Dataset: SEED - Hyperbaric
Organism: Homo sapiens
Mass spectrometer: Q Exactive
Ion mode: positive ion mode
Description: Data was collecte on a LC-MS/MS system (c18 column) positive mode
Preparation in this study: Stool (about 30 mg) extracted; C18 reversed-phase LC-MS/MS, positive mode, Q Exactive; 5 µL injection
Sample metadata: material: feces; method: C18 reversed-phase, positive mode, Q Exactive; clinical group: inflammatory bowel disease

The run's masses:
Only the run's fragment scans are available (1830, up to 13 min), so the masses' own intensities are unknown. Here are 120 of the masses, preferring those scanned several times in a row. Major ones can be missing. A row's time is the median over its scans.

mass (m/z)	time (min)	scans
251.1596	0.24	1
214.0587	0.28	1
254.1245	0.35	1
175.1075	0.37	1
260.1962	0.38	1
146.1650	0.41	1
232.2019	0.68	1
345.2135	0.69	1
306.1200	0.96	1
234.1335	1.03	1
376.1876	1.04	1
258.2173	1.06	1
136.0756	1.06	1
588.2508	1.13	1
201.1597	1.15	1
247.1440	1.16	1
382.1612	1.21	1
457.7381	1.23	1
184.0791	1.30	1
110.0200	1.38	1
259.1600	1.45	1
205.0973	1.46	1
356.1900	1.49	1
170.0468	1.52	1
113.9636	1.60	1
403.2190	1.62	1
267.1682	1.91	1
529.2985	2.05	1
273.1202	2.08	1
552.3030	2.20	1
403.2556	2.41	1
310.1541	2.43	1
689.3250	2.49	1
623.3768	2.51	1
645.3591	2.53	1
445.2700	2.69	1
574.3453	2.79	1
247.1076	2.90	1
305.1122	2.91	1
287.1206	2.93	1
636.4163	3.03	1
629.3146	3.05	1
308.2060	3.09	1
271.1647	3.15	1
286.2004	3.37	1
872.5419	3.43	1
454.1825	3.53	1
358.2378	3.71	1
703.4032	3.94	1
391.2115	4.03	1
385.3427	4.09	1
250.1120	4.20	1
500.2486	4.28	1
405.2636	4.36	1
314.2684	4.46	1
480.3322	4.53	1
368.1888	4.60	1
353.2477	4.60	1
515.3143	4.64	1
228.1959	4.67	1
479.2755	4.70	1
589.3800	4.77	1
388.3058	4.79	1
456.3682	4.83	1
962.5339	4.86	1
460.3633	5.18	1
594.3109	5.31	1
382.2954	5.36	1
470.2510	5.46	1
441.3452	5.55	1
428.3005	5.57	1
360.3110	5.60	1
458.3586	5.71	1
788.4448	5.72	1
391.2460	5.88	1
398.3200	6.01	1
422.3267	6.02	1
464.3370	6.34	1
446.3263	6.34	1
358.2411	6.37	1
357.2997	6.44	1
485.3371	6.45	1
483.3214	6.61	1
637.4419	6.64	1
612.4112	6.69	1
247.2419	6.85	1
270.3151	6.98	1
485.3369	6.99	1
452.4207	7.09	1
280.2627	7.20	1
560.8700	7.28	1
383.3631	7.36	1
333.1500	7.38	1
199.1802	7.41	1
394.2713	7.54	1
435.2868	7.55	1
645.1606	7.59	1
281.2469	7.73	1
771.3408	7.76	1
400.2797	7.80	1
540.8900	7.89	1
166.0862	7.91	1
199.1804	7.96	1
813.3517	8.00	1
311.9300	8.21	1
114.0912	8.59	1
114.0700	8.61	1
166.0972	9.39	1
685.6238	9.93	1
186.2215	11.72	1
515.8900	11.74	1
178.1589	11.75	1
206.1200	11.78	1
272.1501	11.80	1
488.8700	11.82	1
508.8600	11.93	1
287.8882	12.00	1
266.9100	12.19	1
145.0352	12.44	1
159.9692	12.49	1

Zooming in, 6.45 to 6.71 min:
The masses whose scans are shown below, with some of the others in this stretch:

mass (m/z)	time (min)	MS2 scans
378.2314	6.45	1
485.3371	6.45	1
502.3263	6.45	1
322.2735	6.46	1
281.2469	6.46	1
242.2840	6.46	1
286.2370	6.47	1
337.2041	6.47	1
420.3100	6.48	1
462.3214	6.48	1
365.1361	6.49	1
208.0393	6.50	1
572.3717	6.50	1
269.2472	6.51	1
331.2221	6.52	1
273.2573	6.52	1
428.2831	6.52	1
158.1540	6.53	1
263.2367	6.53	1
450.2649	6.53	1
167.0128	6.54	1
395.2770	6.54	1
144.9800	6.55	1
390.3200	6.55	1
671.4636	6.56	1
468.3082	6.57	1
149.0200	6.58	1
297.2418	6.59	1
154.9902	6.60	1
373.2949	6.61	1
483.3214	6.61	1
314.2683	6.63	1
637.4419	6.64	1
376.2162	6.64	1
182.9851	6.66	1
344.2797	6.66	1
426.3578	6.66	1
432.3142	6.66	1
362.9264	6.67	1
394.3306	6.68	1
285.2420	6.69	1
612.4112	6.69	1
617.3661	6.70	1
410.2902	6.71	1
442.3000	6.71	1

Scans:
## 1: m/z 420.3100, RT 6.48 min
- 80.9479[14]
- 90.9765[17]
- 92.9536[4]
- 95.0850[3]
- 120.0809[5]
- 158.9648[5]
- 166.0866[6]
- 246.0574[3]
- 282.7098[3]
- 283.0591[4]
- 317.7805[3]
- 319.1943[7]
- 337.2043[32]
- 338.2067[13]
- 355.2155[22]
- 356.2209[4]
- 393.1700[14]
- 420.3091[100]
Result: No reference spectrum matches. No formula scored well. By mass alone: 166.0866 C9H12NO2+, 120.0809 C8H10N+, 95.0850 C7H11+. Often a marker: 120.0809 (phenylalanine immonium); isomers are possible.

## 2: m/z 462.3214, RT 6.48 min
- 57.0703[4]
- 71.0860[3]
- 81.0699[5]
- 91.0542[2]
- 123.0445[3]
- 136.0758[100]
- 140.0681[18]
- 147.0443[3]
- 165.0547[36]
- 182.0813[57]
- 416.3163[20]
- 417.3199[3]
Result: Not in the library, but it fragments like Tyr-C15:0 (CCCCCCCCCCCCCCC(=O)NC(Cc1ccc(O)cc1)C(=O)O) offset by +56.0262 = +C3H4O. (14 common, 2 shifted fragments) Formula C27H43NO5, [M+H]+. The scaffold is a hypothesis.
Fragment ions:
- 57.0703 C4H9+
- 71.0860 C5H11+
- 81.0699 C6H9+
- 91.0542 C7H7+
- 123.0445 C7H7O2+
- 136.0758 C8H10NO+
- 147.0443 C9H7O2+
- 165.0547 C9H9O3+
- 182.0813 C9H12NO3+
- 416.3163 C26H42NO3+ loss of CH2O2

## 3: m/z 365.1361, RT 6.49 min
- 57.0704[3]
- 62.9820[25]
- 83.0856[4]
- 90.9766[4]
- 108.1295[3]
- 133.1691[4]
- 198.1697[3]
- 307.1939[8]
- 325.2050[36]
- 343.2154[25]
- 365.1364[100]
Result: Ion formula probably C20H22NaO5+. A better scan would help confirm this.

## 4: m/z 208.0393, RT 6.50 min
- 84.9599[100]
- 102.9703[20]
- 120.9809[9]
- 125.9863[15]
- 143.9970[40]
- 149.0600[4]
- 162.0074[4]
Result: Likely calcium adduct ion: CaC7H10N3O2+. (p = 0.80)

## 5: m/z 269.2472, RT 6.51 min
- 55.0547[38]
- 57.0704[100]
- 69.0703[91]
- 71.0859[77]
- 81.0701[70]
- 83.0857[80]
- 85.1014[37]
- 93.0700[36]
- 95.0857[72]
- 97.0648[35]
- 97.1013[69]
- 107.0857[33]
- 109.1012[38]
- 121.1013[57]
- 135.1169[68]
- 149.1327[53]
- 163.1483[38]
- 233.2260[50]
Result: Composition C17H33O2+; not identified further. (p = 1.00). Class: Fatty Acyls.
Possible structures for C17H34O3 [M+H-H2O]+ (probability):
- 7% methyl 7-hydroxyhexadecanoate, CCCCCCCCCC(O)CCCCCC(=O)OC
- 7% methyl 10-hydroxyhexadecanoate, CCCCCCC(O)CCCCCCCCC(=O)OC
- 6% methyl 8-hydroxyhexadecanoate, CCCCCCCCC(O)CCCCCCC(=O)OC
- 5% methyl 6-hydroxyhexadecanoate, CCCCCCCCCCC(O)CCCCC(=O)OC
- 3% methyl 9-hydroxyhexadecanoate, CCCCCCCC(O)CCCCCCCC(=O)OC
- 72% other
Fragment ions:
- 55.0547 C4H7+
- 57.0704 C4H9+
- 69.0703 C5H9+
- 71.0859 C5H11+
- 81.0701 C6H9+
- 83.0857 C6H11+
- 85.1014 C6H13+
- 93.0700 C7H9+
- 95.0857 C7H11+
- 97.0648 C6H9O+
- 97.1013 C7H13+
- 107.0857 C8H11+
- 109.1012 C8H13+
- 121.1013 C9H13+
- 135.1169 C10H15+
- 233.2260 C17H29+ loss of 2 H2O

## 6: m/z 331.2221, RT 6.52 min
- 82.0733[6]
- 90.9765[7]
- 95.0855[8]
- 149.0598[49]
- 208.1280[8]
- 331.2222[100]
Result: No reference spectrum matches. Candidate ion formulas, none certain: C16H31N2O5+ 0.09. By mass alone: 95.0855 C7H11+.

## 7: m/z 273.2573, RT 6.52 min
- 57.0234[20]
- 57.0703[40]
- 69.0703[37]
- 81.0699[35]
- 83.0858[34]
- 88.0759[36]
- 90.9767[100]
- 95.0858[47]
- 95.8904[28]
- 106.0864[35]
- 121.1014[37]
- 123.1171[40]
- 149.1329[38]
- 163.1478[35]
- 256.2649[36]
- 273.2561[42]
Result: Ion formula probably C20H33+. (p = 0.66).
Fragment ions:
- 57.0703 C4H9+
- 69.0703 C5H9+
- 81.0699 C6H9+
- 83.0858 C6H11+
- 95.0858 C7H11+
- 121.1014 C9H13+
- 123.1171 C9H15+
- 149.1329 C11H17+
- 163.1478 C12H19+
- 273.2561 precursor

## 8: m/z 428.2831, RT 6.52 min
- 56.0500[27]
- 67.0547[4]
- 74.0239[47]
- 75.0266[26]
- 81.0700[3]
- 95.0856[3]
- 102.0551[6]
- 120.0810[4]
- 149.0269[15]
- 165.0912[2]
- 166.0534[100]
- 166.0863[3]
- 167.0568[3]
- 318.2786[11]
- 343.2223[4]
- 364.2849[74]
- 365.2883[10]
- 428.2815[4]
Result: C23H42NO4S+; most likely C23H41NO4S as [M+H]+. No structure assigned. (p = 0.98). Class: Carboxylic acids and derivatives.
Fragment ions:
- 56.0500 C3H6N+
- 74.0239 C2H4NO2+
- 75.0266 C3H7S+
- 102.0551 C4H8NO2+
- 120.0810 C8H10N+
- 149.0269 C5H9O3S+
- 166.0534 C5H12NO3S+
- 318.2786 C21H36NO+
- 364.2849 C22H38NO3+ loss of CH4OS
- 428.2815 precursor

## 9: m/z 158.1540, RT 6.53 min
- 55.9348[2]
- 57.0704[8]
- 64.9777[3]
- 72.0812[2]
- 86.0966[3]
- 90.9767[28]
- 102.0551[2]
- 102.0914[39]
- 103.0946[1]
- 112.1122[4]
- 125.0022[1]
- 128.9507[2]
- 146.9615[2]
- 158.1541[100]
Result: C9H20NO+; most likely C9H19NO as [M+H]+. No structure assigned. (p = 0.90).
Fragment ions:
- 57.0704 C4H9+
- 72.0812 C4H10N+ loss of C5H10O
- 86.0966 C5H12N+ loss of C4H8O
- 102.0914 C5H12NO+ loss of C4H8
- 112.1122 C7H14N+ loss of C2H6O
- 158.1541 precursor

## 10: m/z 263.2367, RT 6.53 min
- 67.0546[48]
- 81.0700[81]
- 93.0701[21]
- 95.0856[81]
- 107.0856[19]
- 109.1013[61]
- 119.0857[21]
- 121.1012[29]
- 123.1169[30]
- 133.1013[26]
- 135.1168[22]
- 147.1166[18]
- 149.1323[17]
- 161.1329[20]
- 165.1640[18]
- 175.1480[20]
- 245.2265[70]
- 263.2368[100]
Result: Composition C18H31O+; not identified further. (p = 1.00). Class: Fatty Acyls.
Fragment ions:
- 67.0546 C5H7+
- 81.0700 C6H9+
- 93.0701 C7H9+
- 95.0856 C7H11+
- 107.0856 C8H11+
- 109.1013 C8H13+
- 119.0857 C9H11+
- 121.1012 C9H13+
- 123.1169 C9H15+
- 133.1013 C10H13+
- 135.1168 C10H15+
- 147.1166 C11H15+
- 149.1323 C11H17+
- 161.1329 C12H17+
- 165.1640 C12H21+ loss of C6H10O
- 175.1480 C13H19+ loss of C5H12O
- 245.2265 C18H29+ loss of H2O
- 263.2368 precursor

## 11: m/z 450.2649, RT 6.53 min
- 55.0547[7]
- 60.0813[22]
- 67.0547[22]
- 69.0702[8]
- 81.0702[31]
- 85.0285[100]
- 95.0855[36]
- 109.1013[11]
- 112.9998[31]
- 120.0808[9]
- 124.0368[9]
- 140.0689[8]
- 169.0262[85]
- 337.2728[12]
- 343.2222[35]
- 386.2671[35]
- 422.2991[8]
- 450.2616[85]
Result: Appears at about the same time as scan 8, and the two masses fit one molecule, C23H41NO4S, as [M+H]+ there and [M+Na]+ here. From this scan alone: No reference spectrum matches. No formula scored well. By mass alone: 120.0808 C8H10N+, 109.1013 C8H13+, 95.0855 C7H11+, 85.0285 C4H5O2+, 81.0702 C6H9+, 69.0702 C5H9+, 67.0547 C5H7+, 60.0813 C3H10N+, 55.0547 C4H7+. Often a marker: 85.0285 (the acylcarnitine marker); isomers are possible.

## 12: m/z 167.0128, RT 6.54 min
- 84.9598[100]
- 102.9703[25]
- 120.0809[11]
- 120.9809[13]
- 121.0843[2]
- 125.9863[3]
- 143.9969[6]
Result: Likely calcium adduct ion: CaC5H7N2O2+. (p = 0.86)

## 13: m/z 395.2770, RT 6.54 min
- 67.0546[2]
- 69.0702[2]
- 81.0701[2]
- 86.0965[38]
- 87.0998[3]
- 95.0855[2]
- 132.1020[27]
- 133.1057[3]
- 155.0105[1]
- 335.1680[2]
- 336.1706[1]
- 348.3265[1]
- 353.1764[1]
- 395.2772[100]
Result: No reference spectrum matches. No formula scored well. By mass alone: 132.1020 C6H14NO2+, 95.0855 C7H11+, 86.0965 C5H12N+, 81.0701 C6H9+. Often a marker: 86.0965 (leucine or isoleucine immonium); isomers are possible.

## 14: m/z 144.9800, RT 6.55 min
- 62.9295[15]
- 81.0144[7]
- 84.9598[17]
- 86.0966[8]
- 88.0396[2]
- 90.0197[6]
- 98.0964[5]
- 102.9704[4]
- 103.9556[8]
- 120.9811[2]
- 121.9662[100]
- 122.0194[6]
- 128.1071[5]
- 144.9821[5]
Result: Likely inorganic or metal-containing ion. (p = 0.80)

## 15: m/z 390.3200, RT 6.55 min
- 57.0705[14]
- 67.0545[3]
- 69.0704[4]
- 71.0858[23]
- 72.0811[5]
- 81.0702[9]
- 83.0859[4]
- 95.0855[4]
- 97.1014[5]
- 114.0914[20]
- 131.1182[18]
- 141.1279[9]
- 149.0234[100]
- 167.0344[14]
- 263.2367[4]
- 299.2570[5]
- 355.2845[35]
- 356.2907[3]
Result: C21H44NO5+; most likely C21H40O5 as [M+NH4]+. No structure assigned.

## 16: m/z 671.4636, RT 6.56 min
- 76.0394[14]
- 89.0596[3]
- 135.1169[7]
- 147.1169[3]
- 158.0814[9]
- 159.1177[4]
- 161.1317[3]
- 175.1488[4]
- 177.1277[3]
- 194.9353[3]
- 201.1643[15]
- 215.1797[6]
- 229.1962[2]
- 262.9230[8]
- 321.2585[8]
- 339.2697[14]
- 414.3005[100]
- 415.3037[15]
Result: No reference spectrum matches. No formula scored well. By mass alone: 158.0814 C7H12NO3+, 135.1169 C10H15+, 76.0394 C2H6NO2+.

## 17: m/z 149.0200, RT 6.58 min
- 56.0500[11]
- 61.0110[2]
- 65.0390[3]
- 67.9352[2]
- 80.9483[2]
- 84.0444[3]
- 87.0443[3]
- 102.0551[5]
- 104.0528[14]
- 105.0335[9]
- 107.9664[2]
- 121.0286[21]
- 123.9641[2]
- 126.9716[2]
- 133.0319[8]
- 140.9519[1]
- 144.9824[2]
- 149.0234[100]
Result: Likely inorganic or metal-containing ion. A better scan would help confirm this. (p = 0.78)

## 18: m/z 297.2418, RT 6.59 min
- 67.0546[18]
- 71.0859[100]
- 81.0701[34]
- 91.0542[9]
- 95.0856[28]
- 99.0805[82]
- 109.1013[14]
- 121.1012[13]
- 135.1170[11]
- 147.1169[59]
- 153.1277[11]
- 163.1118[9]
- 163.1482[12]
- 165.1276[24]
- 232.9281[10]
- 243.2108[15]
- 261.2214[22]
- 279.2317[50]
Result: Composition C18H33O3+; not identified further. (p = 1.00).
Fragment ions:
- 67.0546 C5H7+
- 71.0859 C5H11+
- 81.0701 C6H9+
- 91.0542 C7H7+
- 95.0856 C7H11+
- 99.0805 C6H11O+
- 109.1013 C8H13+
- 121.1012 C9H13+
- 135.1170 C10H15+
- 147.1169 C11H15+
- 153.1277 C10H17O+
- 163.1118 C11H15O+
- 163.1482 C12H19+
- 165.1276 C11H17O+
- 243.2108 C18H27+ loss of 3 H2O
- 261.2214 C18H29O+ loss of 2 H2O
- 279.2317 C18H31O2+ loss of H2O

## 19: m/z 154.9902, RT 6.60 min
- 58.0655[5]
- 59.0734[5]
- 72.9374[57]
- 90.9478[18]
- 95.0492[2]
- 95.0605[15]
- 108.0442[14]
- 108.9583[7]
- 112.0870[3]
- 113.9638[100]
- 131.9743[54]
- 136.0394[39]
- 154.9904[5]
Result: Likely inorganic or metal-containing ion. (p = 0.80)

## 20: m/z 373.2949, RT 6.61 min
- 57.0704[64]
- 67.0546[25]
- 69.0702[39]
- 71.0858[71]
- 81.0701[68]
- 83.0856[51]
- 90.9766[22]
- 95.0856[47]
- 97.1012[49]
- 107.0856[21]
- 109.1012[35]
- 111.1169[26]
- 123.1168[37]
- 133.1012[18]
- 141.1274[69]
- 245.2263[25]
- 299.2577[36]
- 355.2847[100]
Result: Elutes with scan 15, and together they fit one molecule, C21H40O5, as [M+NH4]+ there and [M+H]+ here. Likely the lipid MG 18:1;O (C21H40O5, [M+H]+). (p = 0.88).
Fragment ions:
- 57.0704 C4H9+
- 67.0546 C5H7+
- 69.0702 C5H9+
- 71.0858 C5H11+
- 81.0701 C6H9+
- 83.0856 C6H11+
- 95.0856 C7H11+
- 97.1012 C7H13+
- 107.0856 C8H11+
- 109.1012 C8H13+
- 111.1169 C8H15+
- 123.1168 C9H15+
- 133.1012 C10H13+
- 141.1274 C9H17O+
- 245.2263 C18H29+
- 299.2577 C18H35O3+ loss of C3H6O2
- 355.2847 C21H39O4+ loss of H2O

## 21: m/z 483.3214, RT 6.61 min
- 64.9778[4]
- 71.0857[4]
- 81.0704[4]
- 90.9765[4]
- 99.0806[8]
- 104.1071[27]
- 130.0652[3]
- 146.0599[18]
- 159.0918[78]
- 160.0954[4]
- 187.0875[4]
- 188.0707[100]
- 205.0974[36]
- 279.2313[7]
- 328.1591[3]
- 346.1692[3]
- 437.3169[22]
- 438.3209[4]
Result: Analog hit: FA 18:3 amide of tryptophan | [M+H]+ | delta +18.0106 | +H2O. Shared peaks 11, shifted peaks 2. Ion formula C29H43N2O4+. Reads as water added: a hydrated form, or a less dehydrated ion of the same compound. Treat the relationship as a lead only.
Fragment ions:
- 81.0704 C6H9+
- 99.0806 C6H11O+
- 130.0652 C9H8N+
- 146.0599 C9H8NO+
- 159.0918 C10H11N2+
- 187.0875 C11H11N2O+
- 188.0707 C11H10NO2+
- 205.0974 C11H13N2O2+
- 437.3169 C28H41N2O2+ loss of CH2O2

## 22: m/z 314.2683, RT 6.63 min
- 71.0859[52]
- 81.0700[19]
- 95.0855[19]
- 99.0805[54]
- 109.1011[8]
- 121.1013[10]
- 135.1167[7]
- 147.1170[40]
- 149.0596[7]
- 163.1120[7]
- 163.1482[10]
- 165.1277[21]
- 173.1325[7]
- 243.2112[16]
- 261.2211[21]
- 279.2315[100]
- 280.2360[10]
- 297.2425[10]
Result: Composition C18H36NO3+; not identified further. (p = 1.00).
Fragment ions:
- 71.0859 C5H11+
- 81.0700 C6H9+
- 95.0855 C7H11+
- 99.0805 C6H11O+
- 109.1011 C8H13+
- 121.1013 C9H13+
- 135.1167 C10H15+
- 147.1170 C11H15+
- 163.1120 C11H15O+
- 163.1482 C12H19+
- 165.1277 C11H17O+
- 243.2112 C18H27+
- 261.2211 C18H29O+ loss of 2 H2O + NH3
- 279.2315 C18H31O2+ loss of H2O + NH3
- 297.2425 C18H33O3+ loss of NH3

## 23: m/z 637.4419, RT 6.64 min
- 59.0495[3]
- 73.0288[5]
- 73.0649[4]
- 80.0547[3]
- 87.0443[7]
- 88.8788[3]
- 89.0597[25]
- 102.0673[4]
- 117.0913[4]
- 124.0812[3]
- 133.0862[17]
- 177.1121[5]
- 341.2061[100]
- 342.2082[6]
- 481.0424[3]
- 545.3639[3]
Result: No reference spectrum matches. Candidate ion formulas, none certain: C35H61N2O8+ 0.47. By mass alone: 133.0862 C6H13O3+, 89.0597 C4H9O2+, 87.0443 C4H7O2+, 73.0288 C3H5O2+. Often a marker: 133.0862 (polyethylene glycol unit), 89.0597 (polyethylene glycol unit); isomers are possible.

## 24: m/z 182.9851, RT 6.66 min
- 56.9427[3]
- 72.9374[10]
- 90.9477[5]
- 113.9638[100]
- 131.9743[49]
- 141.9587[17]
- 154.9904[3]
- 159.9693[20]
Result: Likely inorganic or metal-containing ion. (p = 0.80)

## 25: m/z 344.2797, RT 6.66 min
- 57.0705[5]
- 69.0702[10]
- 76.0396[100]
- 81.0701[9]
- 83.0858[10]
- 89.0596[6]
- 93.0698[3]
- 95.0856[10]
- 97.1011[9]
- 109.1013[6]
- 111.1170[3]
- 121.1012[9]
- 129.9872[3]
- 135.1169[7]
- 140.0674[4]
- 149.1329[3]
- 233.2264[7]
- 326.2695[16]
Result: Composition C19H38NO4+; not identified further. (p = 1.00).
Fragment ions:
- 57.0705 C4H9+
- 69.0702 C5H9+
- 76.0396 C2H6NO2+
- 81.0701 C6H9+
- 83.0858 C6H11+
- 95.0856 C7H11+
- 97.1011 C7H13+
- 109.1013 C8H13+
- 121.1012 C9H13+
- 135.1169 C10H15+
- 233.2264 C17H29+
- 326.2695 C19H36NO3+ loss of H2O

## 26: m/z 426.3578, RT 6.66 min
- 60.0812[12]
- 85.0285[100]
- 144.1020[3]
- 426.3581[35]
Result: Composition C25H48NO4+; not identified further. (p = 1.00). Class: Fatty Acyls.
Fragment ions:
- 60.0812 C3H10N+
- 85.0285 C4H5O2+
- 426.3581 precursor

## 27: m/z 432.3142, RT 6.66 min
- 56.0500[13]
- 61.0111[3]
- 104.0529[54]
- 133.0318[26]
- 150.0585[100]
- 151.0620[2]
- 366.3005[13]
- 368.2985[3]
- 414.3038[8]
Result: C23H46NO4S+; most likely C23H45NO4S as [M+H]+. No structure assigned. (p = 0.97). Class: Carboxylic acids and derivatives.
Fragment ions:
- 56.0500 C3H6N+
- 104.0529 C4H10NS+
- 133.0318 C5H9O2S+
- 150.0585 C5H12NO2S+
- 366.3005 C22H40NO3+
- 414.3038 C23H44NO3S+ loss of H2O

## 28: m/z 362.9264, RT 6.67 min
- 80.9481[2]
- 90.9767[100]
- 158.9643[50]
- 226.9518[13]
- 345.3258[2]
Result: Likely salt cluster ion. (p = 0.94)

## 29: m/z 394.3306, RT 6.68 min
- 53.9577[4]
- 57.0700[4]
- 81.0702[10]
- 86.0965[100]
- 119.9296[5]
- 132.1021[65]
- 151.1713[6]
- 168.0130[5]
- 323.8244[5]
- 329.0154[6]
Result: Likely the lipid FA 18:2 amide of leucine (C24H43NO3, [M+H]+). (p = 0.76).
Fragment ions:
- 57.0700 C4H9+
- 81.0702 C6H9+
- 86.0965 C5H12N+
- 132.1021 C6H14NO2+

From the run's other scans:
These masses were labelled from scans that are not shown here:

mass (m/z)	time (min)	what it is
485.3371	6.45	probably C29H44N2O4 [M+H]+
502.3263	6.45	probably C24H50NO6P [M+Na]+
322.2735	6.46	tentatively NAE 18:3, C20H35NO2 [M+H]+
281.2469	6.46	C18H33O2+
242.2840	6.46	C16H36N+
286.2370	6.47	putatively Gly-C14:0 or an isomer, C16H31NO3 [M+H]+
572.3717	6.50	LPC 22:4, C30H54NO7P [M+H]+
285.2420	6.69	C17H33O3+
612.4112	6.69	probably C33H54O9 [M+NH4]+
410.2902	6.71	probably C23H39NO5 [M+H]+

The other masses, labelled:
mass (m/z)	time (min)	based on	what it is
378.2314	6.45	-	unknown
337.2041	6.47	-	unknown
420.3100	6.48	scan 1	unknown
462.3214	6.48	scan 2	probably C27H43NO5 [M+H]+
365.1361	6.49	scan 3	tentatively C20H22NaO5+
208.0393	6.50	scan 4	probably a calcium adduct ion
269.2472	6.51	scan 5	C17H33O2+
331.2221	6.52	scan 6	unknown
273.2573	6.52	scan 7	tentatively C20H33+
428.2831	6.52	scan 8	probably C23H41NO4S [M+H]+
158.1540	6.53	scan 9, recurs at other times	probably C9H19NO [M+H]+ (perhaps background, or a peak's tail)
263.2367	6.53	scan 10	C18H31O+
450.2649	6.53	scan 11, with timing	probably [M+Na]+ of the molecule that gives 428.2831 (C23H41NO4S)
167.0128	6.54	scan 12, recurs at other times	probably a calcium adduct ion (perhaps background, or a peak's tail)
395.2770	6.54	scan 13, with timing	probably [M+Na]+ of the molecule that gives 373.2949 (likely MG 18:1;O)
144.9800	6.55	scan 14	probably an inorganic or metal-containing ion
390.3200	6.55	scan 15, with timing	probably [M+NH4]+ of the molecule that gives 373.2949 (likely MG 18:1;O)
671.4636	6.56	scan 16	unknown
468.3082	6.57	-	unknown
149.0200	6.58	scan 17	probably an inorganic or metal-containing ion
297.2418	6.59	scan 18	C18H33O3+
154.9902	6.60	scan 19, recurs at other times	probably an inorganic or metal-containing ion (perhaps background, or a peak's tail)
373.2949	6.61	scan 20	likely MG 18:1;O, C21H40O5 [M+H]+
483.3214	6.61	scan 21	C29H43N2O4+
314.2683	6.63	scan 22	C18H36NO3+
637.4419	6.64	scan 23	unknown
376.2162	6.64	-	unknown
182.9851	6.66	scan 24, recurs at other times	probably an inorganic or metal-containing ion (perhaps background, or a peak's tail)
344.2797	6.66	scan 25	C19H38NO4+
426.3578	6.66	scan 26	C25H48NO4+
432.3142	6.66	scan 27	probably C23H45NO4S [M+H]+
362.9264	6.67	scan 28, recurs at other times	probably a salt cluster ion (perhaps background, or a peak's tail)
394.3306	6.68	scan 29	likely FA 18:2 amide of leucine, C24H43NO3 [M+H]+
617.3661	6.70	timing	probably [M+Na]+ of the molecule that gives 612.4112 (C33H54O9)
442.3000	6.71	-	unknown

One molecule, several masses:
- At 6.52 min, 2 masses probably come from one molecule, C23H41NO4S: 428.2831 [M+H]+ and 450.2649 [M+Na]+.
- At 6.61 min, 3 masses probably come from one molecule, likely MG 18:1;O (C21H40O5): 373.2949 [M+H]+, 395.2770 [M+Na]+ and 390.3200 [M+NH4]+.
- At 6.69 min, 2 masses probably come from one molecule, C33H54O9: 612.4112 [M+NH4]+ and 617.3661 [M+Na]+.